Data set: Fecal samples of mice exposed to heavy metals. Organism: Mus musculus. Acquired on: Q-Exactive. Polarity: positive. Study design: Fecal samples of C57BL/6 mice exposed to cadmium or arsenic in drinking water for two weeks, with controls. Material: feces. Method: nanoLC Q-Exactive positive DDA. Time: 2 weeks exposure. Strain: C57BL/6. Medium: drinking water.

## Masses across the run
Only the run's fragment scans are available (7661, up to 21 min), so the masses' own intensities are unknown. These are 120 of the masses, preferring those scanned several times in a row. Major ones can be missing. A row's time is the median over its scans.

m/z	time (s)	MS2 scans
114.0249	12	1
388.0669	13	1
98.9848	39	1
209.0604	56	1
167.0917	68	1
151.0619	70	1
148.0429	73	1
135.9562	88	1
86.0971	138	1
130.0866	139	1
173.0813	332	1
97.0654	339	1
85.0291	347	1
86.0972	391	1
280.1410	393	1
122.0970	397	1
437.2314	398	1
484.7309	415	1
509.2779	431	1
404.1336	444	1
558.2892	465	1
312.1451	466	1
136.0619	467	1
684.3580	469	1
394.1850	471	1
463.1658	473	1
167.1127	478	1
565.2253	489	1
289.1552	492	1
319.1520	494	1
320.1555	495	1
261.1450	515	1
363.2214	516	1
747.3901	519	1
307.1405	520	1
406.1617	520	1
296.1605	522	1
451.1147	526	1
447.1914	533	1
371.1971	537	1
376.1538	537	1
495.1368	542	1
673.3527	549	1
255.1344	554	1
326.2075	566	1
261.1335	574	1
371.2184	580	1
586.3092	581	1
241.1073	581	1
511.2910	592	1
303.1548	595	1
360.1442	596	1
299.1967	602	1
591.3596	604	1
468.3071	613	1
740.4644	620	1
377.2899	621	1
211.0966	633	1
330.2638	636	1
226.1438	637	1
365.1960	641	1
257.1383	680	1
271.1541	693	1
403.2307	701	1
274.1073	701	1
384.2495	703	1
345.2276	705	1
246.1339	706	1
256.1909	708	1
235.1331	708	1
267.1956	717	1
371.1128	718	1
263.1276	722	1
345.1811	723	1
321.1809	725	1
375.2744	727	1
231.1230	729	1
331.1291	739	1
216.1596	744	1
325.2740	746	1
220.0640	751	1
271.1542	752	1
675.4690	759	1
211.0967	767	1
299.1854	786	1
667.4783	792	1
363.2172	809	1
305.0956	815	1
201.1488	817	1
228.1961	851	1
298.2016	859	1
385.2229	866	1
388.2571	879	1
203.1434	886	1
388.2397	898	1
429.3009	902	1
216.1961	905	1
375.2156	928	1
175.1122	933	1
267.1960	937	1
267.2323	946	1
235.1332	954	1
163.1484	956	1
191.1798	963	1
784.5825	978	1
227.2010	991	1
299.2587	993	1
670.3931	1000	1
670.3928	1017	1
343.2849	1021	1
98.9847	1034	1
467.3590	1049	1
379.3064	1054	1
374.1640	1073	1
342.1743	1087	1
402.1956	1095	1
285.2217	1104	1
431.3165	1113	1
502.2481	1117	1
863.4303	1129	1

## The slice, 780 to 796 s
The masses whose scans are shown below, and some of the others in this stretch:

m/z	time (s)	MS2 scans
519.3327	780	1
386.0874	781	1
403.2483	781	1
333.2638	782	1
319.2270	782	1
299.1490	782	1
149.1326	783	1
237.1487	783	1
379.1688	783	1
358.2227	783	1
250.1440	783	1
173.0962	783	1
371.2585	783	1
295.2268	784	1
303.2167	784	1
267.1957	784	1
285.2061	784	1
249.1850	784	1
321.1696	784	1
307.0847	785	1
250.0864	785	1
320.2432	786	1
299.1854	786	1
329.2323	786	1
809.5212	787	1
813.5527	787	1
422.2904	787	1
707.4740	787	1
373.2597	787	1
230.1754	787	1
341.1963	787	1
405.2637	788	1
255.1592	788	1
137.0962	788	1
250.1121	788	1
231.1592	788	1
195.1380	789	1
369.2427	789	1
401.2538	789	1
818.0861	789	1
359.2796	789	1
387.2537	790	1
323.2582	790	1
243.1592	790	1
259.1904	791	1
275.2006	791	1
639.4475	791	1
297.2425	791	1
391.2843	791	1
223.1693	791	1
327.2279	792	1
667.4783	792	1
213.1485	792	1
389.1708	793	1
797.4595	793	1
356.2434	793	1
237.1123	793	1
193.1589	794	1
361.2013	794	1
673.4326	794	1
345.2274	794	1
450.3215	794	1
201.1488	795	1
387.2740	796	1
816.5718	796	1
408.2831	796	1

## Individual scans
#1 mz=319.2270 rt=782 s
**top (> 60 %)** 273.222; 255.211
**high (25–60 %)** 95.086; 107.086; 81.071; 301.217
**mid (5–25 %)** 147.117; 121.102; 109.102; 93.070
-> Composition C20H31O3+; not identified further. Class: Prenol lipids.
Fragment ions: 81.071: C6H9+; 93.070: C7H9+; 95.086: C7H11+; 107.086: C8H11+; 109.102: C8H13+; 121.102: C9H13+; 147.117: C11H15+; 255.211: C19H27+ (loss of CH2O2 + H2O); 273.222: C19H29O+ (loss of CH2O2); 301.217: C20H29O2+ (loss of H2O)

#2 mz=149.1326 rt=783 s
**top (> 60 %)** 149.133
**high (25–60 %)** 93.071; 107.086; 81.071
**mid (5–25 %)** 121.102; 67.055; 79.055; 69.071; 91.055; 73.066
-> Composition C11H17+; not identified further. May be an in-source fragment.
Fragment ions: 67.055: C5H7+ (loss of C6H10); 69.071: C5H9+ (loss of C6H8); 79.055: C6H7+ (loss of C5H10); 81.071: C6H9+ (loss of C5H8); 91.055: C7H7+ (loss of C4H10); 93.071: C7H9+ (loss of C4H8); 107.086: C8H11+ (loss of C3H6); 121.102: C9H13+ (loss of C2H4); 149.133: precursor

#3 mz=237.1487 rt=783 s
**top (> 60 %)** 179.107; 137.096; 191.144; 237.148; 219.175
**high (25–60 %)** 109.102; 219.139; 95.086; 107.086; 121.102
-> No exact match. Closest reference: Dihydroartemisinin, CC1CCC2C(C)C(O)OC3OC4(C)CCC1C32OO4 ([M+H-2H2O]+ 249.1485), shifted by -12.0000 (-C). Ion formula C14H21O3+. Treat the relationship as a lead only.
Fragment ions: 95.086: C7H11+; 107.086: C8H11+; 109.102: C8H13+; 121.102: C9H13+; 137.096: C9H13O+; 179.107: C11H15O2+ (loss of C3H6O); 191.144: C13H19O+ (loss of CH2O2); 219.139: C14H19O2+ (loss of H2O); 237.148: precursor

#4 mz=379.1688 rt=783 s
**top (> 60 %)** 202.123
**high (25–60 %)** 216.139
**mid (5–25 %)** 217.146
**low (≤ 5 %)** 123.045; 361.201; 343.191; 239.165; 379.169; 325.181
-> Tentative formulas, best first: C19H27N2O4S+, score 0.25.

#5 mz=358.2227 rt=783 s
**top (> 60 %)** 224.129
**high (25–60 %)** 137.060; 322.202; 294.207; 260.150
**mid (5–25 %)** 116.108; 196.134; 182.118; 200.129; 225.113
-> Composition C18H32NO6+; not identified further.
Fragment ions: 116.108: C6H14NO+; 137.060: C8H9O2+; 182.118: C10H16NO2+; 196.134: C11H18NO2+; 200.129: C10H18NO3+; 224.129: C12H18NO3+; 225.113: C12H17O4+; 260.150: C12H22NO5+ (loss of C6H10O); 294.207: C17H28NO3+ (loss of CH2O2 + H2O); 322.202: C18H28NO4+ (loss of 2 H2O)

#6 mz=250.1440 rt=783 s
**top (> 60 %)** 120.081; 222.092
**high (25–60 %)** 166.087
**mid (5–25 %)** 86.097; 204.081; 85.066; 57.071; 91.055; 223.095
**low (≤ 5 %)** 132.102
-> Composition C14H20NO3+; not identified further. Class: Carboxylic acids and derivatives.
Fragment ions: 57.071: C4H9+; 85.066: C5H9O+; 86.097: C5H12N+; 91.055: C7H7+; 120.081: C8H10N+; 132.102: C6H14NO2+; 166.087: C9H12NO2+ (loss of C5H8O)

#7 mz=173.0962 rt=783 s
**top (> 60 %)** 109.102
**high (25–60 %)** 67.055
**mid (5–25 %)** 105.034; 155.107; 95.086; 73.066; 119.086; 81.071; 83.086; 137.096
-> Best ion formula, uncertain: C12H13O+.

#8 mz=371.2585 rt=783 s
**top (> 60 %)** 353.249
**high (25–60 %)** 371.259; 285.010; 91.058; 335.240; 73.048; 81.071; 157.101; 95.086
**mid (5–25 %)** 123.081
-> Ion C24H35O3+, likely [M+H-2H2O]+ of C24H38O5; structure open. Class: Steroids and steroid derivatives.
Fragment ions: 81.071: C6H9+; 95.086: C7H11+; 123.081: C8H11O+; 157.101: C12H13+; 335.240: C24H31O+ (loss of 2 H2O); 353.249: C24H33O2+ (loss of H2O); 371.259: precursor

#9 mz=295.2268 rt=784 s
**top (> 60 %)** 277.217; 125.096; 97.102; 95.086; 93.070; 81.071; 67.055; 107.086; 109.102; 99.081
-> Composition C18H31O3+; not identified further.
Fragment ions: 67.055: C5H7+; 81.071: C6H9+; 93.070: C7H9+; 95.086: C7H11+; 97.102: C7H13+; 99.081: C6H11O+; 107.086: C8H11+; 109.102: C8H13+; 125.096: C8H13O+; 277.217: C18H29O2+ (loss of H2O)

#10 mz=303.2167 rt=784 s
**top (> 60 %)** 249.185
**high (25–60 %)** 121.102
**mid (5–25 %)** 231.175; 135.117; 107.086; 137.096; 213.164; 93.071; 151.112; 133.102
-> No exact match. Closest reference: 13,14-dihydro Prostaglandin F1-alpha, CCCCCC(O)CCC1C(O)CC(O)C1CCCCCCC(=O)O ([M+H]+ 359.2792), shifted by -56.0626 (-C4H8). Likely C16H30O5, observed as [M+H]+. Treat the relationship as a lead only.
Fragment ions: 93.071: C7H9+; 107.086: C8H11+; 121.102: C9H13+; 133.102: C10H13+; 135.117: C10H15+; 213.164: C16H21+; 231.175: C16H23O+; 249.185: C16H25O2+ (loss of 3 H2O)

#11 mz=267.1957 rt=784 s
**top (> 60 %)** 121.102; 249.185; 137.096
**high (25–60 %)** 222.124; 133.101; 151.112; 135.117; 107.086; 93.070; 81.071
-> Appears at about the same time as scan 10, and together they fit one molecule, C16H30O5, as [M+H]+ there and [M+H-2H2O]+ here. The ion is then C16H27O3+.
Fragment ions: 81.071: C6H9+; 93.070: C7H9+; 107.086: C8H11+; 121.102: C9H13+; 133.101: C10H13+; 135.117: C10H15+; 137.096: C9H13O+; 151.112: C10H15O+; 249.185: C16H25O2+ (loss of H2O)

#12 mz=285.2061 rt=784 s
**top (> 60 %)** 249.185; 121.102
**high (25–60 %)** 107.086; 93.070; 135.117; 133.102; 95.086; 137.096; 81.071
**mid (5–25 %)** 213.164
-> Comes out with scan 10, and the two masses fit one molecule, C16H30O5, as [M+H]+ there and [M+H-H2O]+ here. That would make the ion C16H29O4+.
Fragment ions: 81.071: C6H9+; 93.070: C7H9+; 95.086: C7H11+; 107.086: C8H11+; 121.102: C9H13+; 133.102: C10H13+; 135.117: C10H15+; 137.096: C9H13O+; 213.164: C16H21+; 249.185: C16H25O2+ (loss of 2 H2O)

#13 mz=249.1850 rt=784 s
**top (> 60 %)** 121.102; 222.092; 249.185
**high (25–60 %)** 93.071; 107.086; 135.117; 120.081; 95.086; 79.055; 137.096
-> Small ions: 135.117 C10H15+, 121.102 C9H13+, 107.086 C8H11+, 95.086 C7H11+, 93.071 C7H9+, 79.055 C6H7+.

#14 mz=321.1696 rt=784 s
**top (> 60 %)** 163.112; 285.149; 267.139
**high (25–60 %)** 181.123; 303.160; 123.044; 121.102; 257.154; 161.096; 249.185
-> Ion C18H25O5+, likely [M+H]+ of C18H24O5; structure open.
Structure candidates for C18H24O5 [M+H]+, most likely first: CC12CCC3C(CCC4(O)C(O)C(=O)C=CC34O)C1CCC2=O: 0.04; Tricycloalternarene L, CC(CCC(=O)O)C1=CCC2(C)OC3=C(CC12)C(=O)CCC3O: 0.03; Tricycloalternarene a, CC(CCC(=O)O)C1=CCC2(C)OC3=C(CC12)C(=O)C(O)CC3: 0.03; something else: 0.90
Fragment ions: 121.102: C9H13+; 123.044: C7H7O2+; 161.096: C11H13O+; 163.112: C11H15O+; 181.123: C11H17O2+; 249.185: C16H25O2+ (loss of C2O3); 257.154: C17H21O2+ (loss of CH2O2 + H2O); 267.139: C18H19O2+ (loss of 3 H2O); 285.149: C18H21O3+ (loss of 2 H2O); 303.160: C18H23O4+ (loss of H2O)

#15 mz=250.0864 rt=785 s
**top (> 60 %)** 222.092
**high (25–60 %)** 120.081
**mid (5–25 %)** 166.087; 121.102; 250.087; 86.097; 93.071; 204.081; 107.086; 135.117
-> Ion C16H12NO2+, likely [M+H]+ of C16H11NO2; structure open.

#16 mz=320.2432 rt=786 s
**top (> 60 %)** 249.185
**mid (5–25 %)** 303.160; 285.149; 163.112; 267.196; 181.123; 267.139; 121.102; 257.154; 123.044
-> Elutes with scan 10, and the two masses fit one molecule, C16H30O5, as [M+H]+ there and [M+NH4]+ here. The ion is then C16H34NO5+.
Fragment ions: 121.102: C9H13+; 123.044: C7H7O2+; 163.112: C11H15O+; 249.185: C16H25O2+; 267.196: C16H27O3+ (loss of 2 H2O + NH3)

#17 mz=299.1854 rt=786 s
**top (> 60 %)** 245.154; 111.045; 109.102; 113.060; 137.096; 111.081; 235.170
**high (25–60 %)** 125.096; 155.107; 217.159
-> Composition C16H27O5+; not identified further.
Fragment ions: 109.102: C8H13+; 111.045: C6H7O2+; 111.081: C7H11O+; 113.060: C6H9O2+; 125.096: C8H13O+; 137.096: C9H13O+; 155.107: C9H15O2+; 217.159: C15H21O+; 235.170: C15H23O2+ (loss of CH2O2 + H2O); 245.154: C16H21O2+ (loss of 3 H2O)

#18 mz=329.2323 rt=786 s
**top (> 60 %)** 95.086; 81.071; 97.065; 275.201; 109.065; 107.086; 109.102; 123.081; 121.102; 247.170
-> Composition C18H33O5+; not identified further.
Fragment ions: 81.071: C6H9+; 95.086: C7H11+; 97.065: C6H9O+; 107.086: C8H11+; 109.065: C7H9O+; 109.102: C8H13+; 121.102: C9H13+; 123.081: C8H11O+; 247.170: C16H23O2+; 275.201: C18H27O2+ (loss of 3 H2O)

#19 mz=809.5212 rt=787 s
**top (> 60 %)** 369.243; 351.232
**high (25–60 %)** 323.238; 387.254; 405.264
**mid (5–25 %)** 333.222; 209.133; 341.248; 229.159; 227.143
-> Composition C48H73O10+; not identified further. Class: Steroids and steroid derivatives.
Fragment ions: 209.133: C16H17+; 227.143: C16H19O+; 229.159: C16H21O+; 323.238: C23H31O+; 333.222: C24H29O+; 341.248: C23H33O2+; 351.232: C24H31O2+; 369.243: C24H33O3+; 387.254: C24H35O4+; 405.264: C24H37O5+

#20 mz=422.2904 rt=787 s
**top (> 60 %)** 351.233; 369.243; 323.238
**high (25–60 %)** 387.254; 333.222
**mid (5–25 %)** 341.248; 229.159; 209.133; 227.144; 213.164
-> Composition C24H40NO5+; not identified further. Class: Steroids and steroid derivatives.
Fragment ions: 209.133: C16H17+; 213.164: C16H21+; 227.144: C16H19O+; 229.159: C16H21O+; 323.238: C23H31O+; 333.222: C24H29O+; 341.248: C23H33O2+; 351.233: C24H31O2+; 369.243: C24H33O3+ (loss of 2 H2O + NH3); 387.254: C24H35O4+ (loss of H2O + NH3)

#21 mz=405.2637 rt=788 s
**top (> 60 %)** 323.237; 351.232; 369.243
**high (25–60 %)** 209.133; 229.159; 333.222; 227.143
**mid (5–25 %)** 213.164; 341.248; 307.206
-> Composition C24H37O5+; not identified further. Class: Steroids and steroid derivatives.
Fragment ions: 209.133: C16H17+; 213.164: C16H21+; 227.143: C16H19O+; 229.159: C16H21O+; 307.206: C22H27O+; 323.237: C23H31O+; 333.222: C24H29O+; 341.248: C23H33O2+ (loss of CH2O2 + H2O); 351.232: C24H31O2+ (loss of 3 H2O); 369.243: C24H33O3+ (loss of 2 H2O)

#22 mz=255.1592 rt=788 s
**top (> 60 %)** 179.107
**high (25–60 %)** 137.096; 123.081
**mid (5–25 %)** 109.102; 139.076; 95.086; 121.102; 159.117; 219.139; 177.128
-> Ion C14H23O4+, likely [M+H]+ of C14H22O4; structure open.
Fragment ions: 95.086: C7H11+; 109.102: C8H13+; 121.102: C9H13+; 123.081: C8H11O+; 137.096: C9H13O+; 139.076: C8H11O2+; 159.117: C12H15+; 177.128: C12H17O+ (loss of C2H6O3); 179.107: C11H15O2+ (loss of C3H8O2); 219.139: C14H19O2+ (loss of 2 H2O)

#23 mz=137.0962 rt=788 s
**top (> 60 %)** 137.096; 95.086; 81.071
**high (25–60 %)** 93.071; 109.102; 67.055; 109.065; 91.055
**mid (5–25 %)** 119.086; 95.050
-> Composition C9H13O+; not identified further.
Fragment ions: 67.055: C5H7+ (loss of C4H6O); 81.071: C6H9+ (loss of C3H4O); 91.055: C7H7+ (loss of C2H6O); 93.071: C7H9+ (loss of C2H4O); 95.050: C6H7O+ (loss of C3H6); 95.086: C7H11+ (loss of C2H2O); 109.065: C7H9O+ (loss of C2H4); 109.102: C8H13+ (loss of CO); 119.086: C9H11+ (loss of H2O); 137.096: precursor

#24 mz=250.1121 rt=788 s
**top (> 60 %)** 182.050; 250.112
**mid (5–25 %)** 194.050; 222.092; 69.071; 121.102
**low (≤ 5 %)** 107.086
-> Ion C11H16N5S+, likely [M+H]+ of C11H15N5S; structure open.
Structure candidates for C11H15N5S [M+H]+, most likely first: N-(3-methylbut-2-enyl)-2-methylsulfanyl-7H-purin-6-amine, CSc1nc(NCC=C(C)C)c2[nH]cnc2n1: 0.60; something else: 0.40
Fragment ions: 69.071: C5H9+; 182.050: C6H8N5S+ (loss of C5H8); 194.050: C7H8N5S+ (loss of C4H8); 250.112: precursor

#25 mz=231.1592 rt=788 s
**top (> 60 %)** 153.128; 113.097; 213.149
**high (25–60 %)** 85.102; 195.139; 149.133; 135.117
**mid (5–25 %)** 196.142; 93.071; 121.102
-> Ion C12H23O4+, likely [M+H]+ of C12H22O4; structure open.
Fragment ions: 85.102: C6H13+; 93.071: C7H9+; 113.097: C7H13O+; 121.102: C9H13+; 135.117: C10H15+; 149.133: C11H17+; 153.128: C10H17O+ (loss of C2H6O3); 195.139: C12H19O2+ (loss of 2 H2O); 213.149: C12H21O3+ (loss of H2O)

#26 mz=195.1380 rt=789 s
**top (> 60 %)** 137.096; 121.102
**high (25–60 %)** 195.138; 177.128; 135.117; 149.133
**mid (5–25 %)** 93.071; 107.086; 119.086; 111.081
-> Composition C12H19O2+; not identified further.
Fragment ions: 93.071: C7H9+; 107.086: C8H11+ (loss of C4H8O2); 111.081: C7H11O+ (loss of C5H8O); 119.086: C9H11+ (loss of C3H8O2); 121.102: C9H13+ (loss of C3H6O2); 135.117: C10H15+ (loss of C2H4O2); 137.096: C9H13O+ (loss of C3H6O); 149.133: C11H17+ (loss of CH2O2); 177.128: C12H17O+ (loss of H2O); 195.138: precursor

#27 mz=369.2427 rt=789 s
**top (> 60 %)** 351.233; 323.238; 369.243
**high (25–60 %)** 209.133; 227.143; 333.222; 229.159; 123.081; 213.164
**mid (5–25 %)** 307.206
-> Composition C24H33O3+; not identified further. Class: Steroids and steroid derivatives. May be an in-source fragment.
Fragment ions: 123.081: C8H11O+; 209.133: C16H17+; 213.164: C16H21+; 227.143: C16H19O+; 229.159: C16H21O+; 307.206: C22H27O+ (loss of C2H6O2); 323.238: C23H31O+ (loss of CH2O2); 333.222: C24H29O+ (loss of 2 H2O); 351.233: C24H31O2+ (loss of H2O); 369.243: precursor

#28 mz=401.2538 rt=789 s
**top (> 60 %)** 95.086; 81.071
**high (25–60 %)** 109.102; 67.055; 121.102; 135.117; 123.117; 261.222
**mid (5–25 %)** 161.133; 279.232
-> Ion C21H37O7+, likely [M+H]+ of C21H36O7; structure open.
Fragment ions: 67.055: C5H7+; 81.071: C6H9+; 95.086: C7H11+; 109.102: C8H13+; 121.102: C9H13+; 123.117: C9H15+; 135.117: C10H15+; 161.133: C12H17+; 261.222: C18H29O+; 279.232: C18H31O2+

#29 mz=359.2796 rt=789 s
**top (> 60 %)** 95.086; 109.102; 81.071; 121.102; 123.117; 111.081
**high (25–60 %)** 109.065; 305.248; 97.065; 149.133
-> Ion C20H39O5+, likely [M+H]+ of C20H38O5; structure open.
Fragment ions: 81.071: C6H9+; 95.086: C7H11+; 97.065: C6H9O+; 109.065: C7H9O+; 109.102: C8H13+; 111.081: C7H11O+; 121.102: C9H13+; 123.117: C9H15+; 149.133: C11H17+; 305.248: C20H33O2+ (loss of 3 H2O)

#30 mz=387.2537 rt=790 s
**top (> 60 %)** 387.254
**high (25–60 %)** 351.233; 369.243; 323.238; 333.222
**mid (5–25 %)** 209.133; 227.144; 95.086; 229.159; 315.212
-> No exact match. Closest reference: Dehydrocholic acid, CC(CCC(=O)O)C1CCC2C3C(=O)CC4CC(=O)CCC4(C)C3CC(=O)C12C ([M+H-H2O]+ 385.2373), shifted by +2.0157 (+H2). Ion formula C24H35O4+. Treat the relationship as a lead only.
Fragment ions: 95.086: C7H11+; 209.133: C16H17+; 227.144: C16H19O+; 229.159: C16H21O+; 323.238: C23H31O+ (loss of CH2O2 + H2O); 333.222: C24H29O+ (loss of 3 H2O); 351.233: C24H31O2+ (loss of 2 H2O); 369.243: C24H33O3+ (loss of H2O); 387.254: precursor

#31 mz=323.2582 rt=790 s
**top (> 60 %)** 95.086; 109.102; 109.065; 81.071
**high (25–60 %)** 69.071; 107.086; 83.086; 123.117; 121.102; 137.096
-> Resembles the [M+H]+ spectrum of FA 20:4 (m/z 305.2475); the precursor differs by +H2O. That gives C20H35O3+. Reads as water added: a hydrated form, or a less dehydrated ion of the same compound. The scaffold is a hypothesis.
Fragment ions: 69.071: C5H9+; 81.071: C6H9+; 83.086: C6H11+; 95.086: C7H11+; 107.086: C8H11+; 109.065: C7H9O+; 109.102: C8H13+; 121.102: C9H13+; 123.117: C9H15+; 137.096: C9H13O+

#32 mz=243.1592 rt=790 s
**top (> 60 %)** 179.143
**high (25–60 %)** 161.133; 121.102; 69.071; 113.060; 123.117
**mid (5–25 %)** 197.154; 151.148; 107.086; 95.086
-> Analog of FA 12:2;O2; mass difference +14.0157, +CH2. That gives C13H22O4 ([M+H]+). The formula is firmer than the structure.
Fragment ions: 69.071: C5H9+; 95.086: C7H11+; 107.086: C8H11+; 113.060: C6H9O2+; 121.102: C9H13+; 123.117: C9H15+; 151.148: C11H19+ (loss of C2H4O4); 161.133: C12H17+; 179.143: C12H19O+ (loss of CH2O2 + H2O); 197.154: C12H21O2+ (loss of CH2O2)

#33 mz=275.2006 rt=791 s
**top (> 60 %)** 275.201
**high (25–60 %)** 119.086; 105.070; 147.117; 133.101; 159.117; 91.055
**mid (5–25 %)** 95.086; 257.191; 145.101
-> Composition C18H27O2+; not identified further. Class: Fatty Acyls.
Fragment ions: 91.055: C7H7+; 95.086: C7H11+; 105.070: C8H9+; 119.086: C9H11+; 133.101: C10H13+; 145.101: C11H13+; 147.117: C11H15+; 159.117: C12H15+; 257.191: C18H25O+ (loss of H2O); 275.201: precursor

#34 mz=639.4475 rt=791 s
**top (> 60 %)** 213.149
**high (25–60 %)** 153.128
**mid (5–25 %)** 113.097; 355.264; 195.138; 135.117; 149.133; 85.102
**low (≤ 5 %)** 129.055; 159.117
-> Composition C36H63O9+; not identified further. This ion alone may not settle the call.
Fragment ions: 85.102: C6H13+; 113.097: C7H13O+; 129.055: C6H9O3+; 135.117: C10H15+; 149.133: C11H17+; 153.128: C10H17O+; 159.117: C12H15+; 195.138: C12H19O2+; 213.149: C12H21O3+

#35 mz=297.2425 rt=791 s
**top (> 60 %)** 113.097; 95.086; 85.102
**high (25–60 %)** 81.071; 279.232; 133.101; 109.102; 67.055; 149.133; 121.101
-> Composition C18H33O3+; not identified further.
Fragment ions: 67.055: C5H7+; 81.071: C6H9+; 85.102: C6H13+; 95.086: C7H11+; 109.102: C8H13+; 113.097: C7H13O+; 121.101: C9H13+; 133.101: C10H13+; 149.133: C11H17+; 279.232: C18H31O2+ (loss of H2O)

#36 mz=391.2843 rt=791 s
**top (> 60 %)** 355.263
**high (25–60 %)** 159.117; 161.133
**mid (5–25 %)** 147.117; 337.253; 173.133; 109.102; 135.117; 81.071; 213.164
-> Ion C24H39O4+, likely [M+H]+ of C24H38O4; structure open. Class: Steroids and steroid derivatives.
Structure candidates, most likely first: CC(CCC(=O)O)C1CCC2C3CC(=O)C4CC(O)CCC4(C)C3CCC12C as [M+H]+: 0.16; 3beta,7beta-Dihydroxychol-5-en-24-oic Acid, CC(CCC(=O)O)C1CCC2C3C(O)C=C4CC(O)CCC4(C)C3CCC12C as [M+H]+: 0.06; Muricholic acid, CC(CCC(=O)O)C1CCC2C3C(O)C(O)C4CC(O)CCC4(C)C3CCC12C as [M+H-H2O]+: 0.04; 12alpha-hydroxy-3-oxo-5beta-cholan-24-oate, CC(CCC(=O)O)C1CCC2C3CCC4CC(=O)CCC4(C)C3CC(O)C12C as [M+H]+: 0.04; something else: 0.70
Fragment ions: 81.071: C6H9+; 109.102: C8H13+; 135.117: C10H15+; 147.117: C11H15+; 159.117: C12H15+; 161.133: C12H17+; 173.133: C13H17+; 213.164: C16H21+; 337.253: C24H33O+ (loss of 3 H2O); 355.263: C24H35O2+ (loss of 2 H2O)

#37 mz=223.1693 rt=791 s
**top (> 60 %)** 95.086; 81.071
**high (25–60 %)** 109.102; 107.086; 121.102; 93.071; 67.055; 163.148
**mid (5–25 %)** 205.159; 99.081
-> Composition C14H23O2+; not identified further.
Fragment ions: 67.055: C5H7+; 81.071: C6H9+; 93.071: C7H9+; 95.086: C7H11+; 99.081: C6H11O+; 107.086: C8H11+; 109.102: C8H13+; 121.102: C9H13+; 163.148: C12H19+ (loss of C2H4O2); 205.159: C14H21O+ (loss of H2O)

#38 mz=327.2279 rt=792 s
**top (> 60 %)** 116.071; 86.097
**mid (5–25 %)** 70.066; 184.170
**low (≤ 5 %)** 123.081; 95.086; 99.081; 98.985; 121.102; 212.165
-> Ion C17H31N2O4+, likely [M+H]+ of C17H30N2O4; structure open. Class: Carboxylic acids and derivatives.
Fragment ions: 70.066: C4H8N+; 86.097: C5H12N+; 116.071: C5H10NO2+; 123.081: C8H11O+; 184.170: C11H22NO+

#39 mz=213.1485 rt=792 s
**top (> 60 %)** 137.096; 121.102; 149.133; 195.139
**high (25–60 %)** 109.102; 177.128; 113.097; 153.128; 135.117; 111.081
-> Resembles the [M+H-H2O]+ spectrum of 12-Hydroxy lauric acid (O=C(O)CCCCCCCCCCCO, m/z 199.1693); the precursor differs by +O -H2. That gives C12H21O3+. The formula is firmer than the structure.
Fragment ions: 109.102: C8H13+; 111.081: C7H11O+; 113.097: C7H13O+; 121.102: C9H13+ (loss of C3H8O3); 135.117: C10H15+ (loss of C2H6O3); 137.096: C9H13O+ (loss of C3H8O2); 153.128: C10H17O+ (loss of C2H4O2); 177.128: C12H17O+ (loss of 2 H2O); 195.139: C12H19O2+ (loss of H2O)

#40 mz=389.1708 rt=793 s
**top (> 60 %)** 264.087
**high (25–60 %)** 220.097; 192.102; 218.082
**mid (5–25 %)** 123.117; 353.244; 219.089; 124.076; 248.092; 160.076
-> Ion C20H25N2O6+, likely [M+H]+ of C20H24N2O6; structure open.
Fragment ions: 123.117: C9H15+; 124.076: C7H10NO+; 160.076: C10H10NO+; 192.102: C11H14NO2+; 218.082: C12H12NO3+; 220.097: C12H14NO3+; 248.092: C13H14NO4+; 264.087: C13H14NO5+

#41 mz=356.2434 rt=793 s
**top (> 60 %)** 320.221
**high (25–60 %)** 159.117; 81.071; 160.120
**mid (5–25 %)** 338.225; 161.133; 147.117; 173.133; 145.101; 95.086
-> Composition C19H34NO5+; not identified further.
Fragment ions: 81.071: C6H9+; 95.086: C7H11+; 145.101: C11H13+; 147.117: C11H15+; 159.117: C12H15+; 161.133: C12H17+; 173.133: C13H17+

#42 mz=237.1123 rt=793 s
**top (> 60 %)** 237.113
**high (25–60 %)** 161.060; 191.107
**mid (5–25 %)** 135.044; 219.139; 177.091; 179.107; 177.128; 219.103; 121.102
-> Ion C13H17O4+, likely [M+H]+ of C13H16O4; structure open.
Fragment ions: 121.102: C9H13+; 135.044: C8H7O2+; 161.060: C10H9O2+ (loss of C3H8O2); 177.091: C11H13O2+ (loss of C2H4O2); 179.107: C11H15O2+ (loss of C2H2O2); 191.107: C12H15O2+ (loss of CH2O2); 219.103: C13H15O3+ (loss of H2O); 237.113: precursor

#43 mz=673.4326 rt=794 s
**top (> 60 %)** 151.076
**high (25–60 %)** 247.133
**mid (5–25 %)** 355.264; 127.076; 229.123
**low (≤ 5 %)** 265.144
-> Best ion formula, uncertain: C39H61O9+.
Fragment ions: 127.076: C7H11O2+; 151.076: C9H11O2+; 229.123: C15H17O2+; 247.133: C15H19O3+; 265.144: C15H21O4+; 355.264: C24H35O2+

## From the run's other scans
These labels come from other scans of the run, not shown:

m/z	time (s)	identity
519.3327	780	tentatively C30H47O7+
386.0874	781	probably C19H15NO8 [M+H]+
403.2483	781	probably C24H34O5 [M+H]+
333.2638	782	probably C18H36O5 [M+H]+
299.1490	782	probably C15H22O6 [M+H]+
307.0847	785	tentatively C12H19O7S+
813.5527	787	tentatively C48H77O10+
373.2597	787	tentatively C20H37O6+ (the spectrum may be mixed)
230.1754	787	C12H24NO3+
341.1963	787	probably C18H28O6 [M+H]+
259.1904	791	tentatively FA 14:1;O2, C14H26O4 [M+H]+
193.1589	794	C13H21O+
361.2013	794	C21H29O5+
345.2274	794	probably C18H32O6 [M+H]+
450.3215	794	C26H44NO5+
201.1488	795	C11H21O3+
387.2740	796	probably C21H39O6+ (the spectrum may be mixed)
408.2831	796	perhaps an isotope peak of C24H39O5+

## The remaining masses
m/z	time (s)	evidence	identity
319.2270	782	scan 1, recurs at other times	C20H31O3+ (perhaps background, or a peak's tail)
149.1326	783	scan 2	C11H17+
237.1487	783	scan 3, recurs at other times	C14H21O3+ (perhaps background, or a peak's tail)
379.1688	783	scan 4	unknown
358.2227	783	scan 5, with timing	probably [M+NH4]+ of the molecule that gives 341.1963 (C18H28O6)
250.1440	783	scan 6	C14H20NO3+
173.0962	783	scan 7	tentatively C12H13O+
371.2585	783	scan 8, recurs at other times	probably C24H38O5 [M+H-2H2O]+ (perhaps background, or a peak's tail)
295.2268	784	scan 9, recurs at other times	C18H31O3+ (perhaps background, or a peak's tail)
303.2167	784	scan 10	probably C16H30O5 [M+H]+
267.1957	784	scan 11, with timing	probably [M+H-2H2O]+ of the molecule that gives 303.2167 (C16H30O5)
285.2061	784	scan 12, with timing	probably [M+H-H2O]+ of the molecule that gives 303.2167 (C16H30O5)
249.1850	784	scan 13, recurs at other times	unknown (perhaps background, or a peak's tail)
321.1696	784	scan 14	probably C18H24O5 [M+H]+
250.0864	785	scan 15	probably C16H11NO2 [M+H]+
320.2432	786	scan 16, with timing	probably [M+NH4]+ of the molecule that gives 303.2167 (C16H30O5)
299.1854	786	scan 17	C16H27O5+
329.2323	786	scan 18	C18H33O5+
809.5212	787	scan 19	C48H73O10+
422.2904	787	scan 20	C24H40NO5+
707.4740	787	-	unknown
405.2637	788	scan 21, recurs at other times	C24H37O5+ (perhaps background, or a peak's tail)
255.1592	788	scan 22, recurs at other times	probably C14H22O4 [M+H]+ (perhaps background, or a peak's tail)
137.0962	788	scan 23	C9H13O+
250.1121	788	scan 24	probably C11H15N5S [M+H]+
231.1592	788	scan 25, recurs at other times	probably C12H22O4 [M+H]+ (perhaps background, or a peak's tail)
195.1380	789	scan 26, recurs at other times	C12H19O2+ (perhaps background, or a peak's tail)
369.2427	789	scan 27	C24H33O3+
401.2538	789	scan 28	probably C21H36O7 [M+H]+
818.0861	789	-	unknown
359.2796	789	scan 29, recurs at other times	probably C20H38O5 [M+H]+ (perhaps background, or a peak's tail)
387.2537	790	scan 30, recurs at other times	C24H35O4+ (perhaps background, or a peak's tail)
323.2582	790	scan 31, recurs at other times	C20H35O3+ (perhaps background, or a peak's tail)
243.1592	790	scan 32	probably C13H22O4 [M+H]+
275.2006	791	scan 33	C18H27O2+
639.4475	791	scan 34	probably C36H63O9+
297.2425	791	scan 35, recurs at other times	C18H33O3+ (perhaps background, or a peak's tail)
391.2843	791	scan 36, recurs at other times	probably C24H38O4 [M+H]+ (perhaps background, or a peak's tail)
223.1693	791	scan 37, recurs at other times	C14H23O2+ (perhaps background, or a peak's tail)
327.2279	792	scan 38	probably C17H30N2O4 [M+H]+
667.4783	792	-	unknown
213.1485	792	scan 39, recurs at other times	C12H21O3+ (perhaps background, or a peak's tail)
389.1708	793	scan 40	probably C20H24N2O6 [M+H]+
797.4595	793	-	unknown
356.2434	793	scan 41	C19H34NO5+
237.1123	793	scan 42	probably C13H16O4 [M+H]+
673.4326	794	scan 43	tentatively C39H61O9+
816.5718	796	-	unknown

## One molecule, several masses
- At 784 s, 4 masses probably come from one molecule, C16H30O5: 303.2167 [M+H]+, 320.2432 [M+NH4]+, 285.2061 [M+H-H2O]+ and 267.1957 [M+H-2H2O]+.
- At 787 s, 2 masses probably come from one molecule, C18H28O6: 341.1963 [M+H]+ and 358.2227 [M+NH4]+.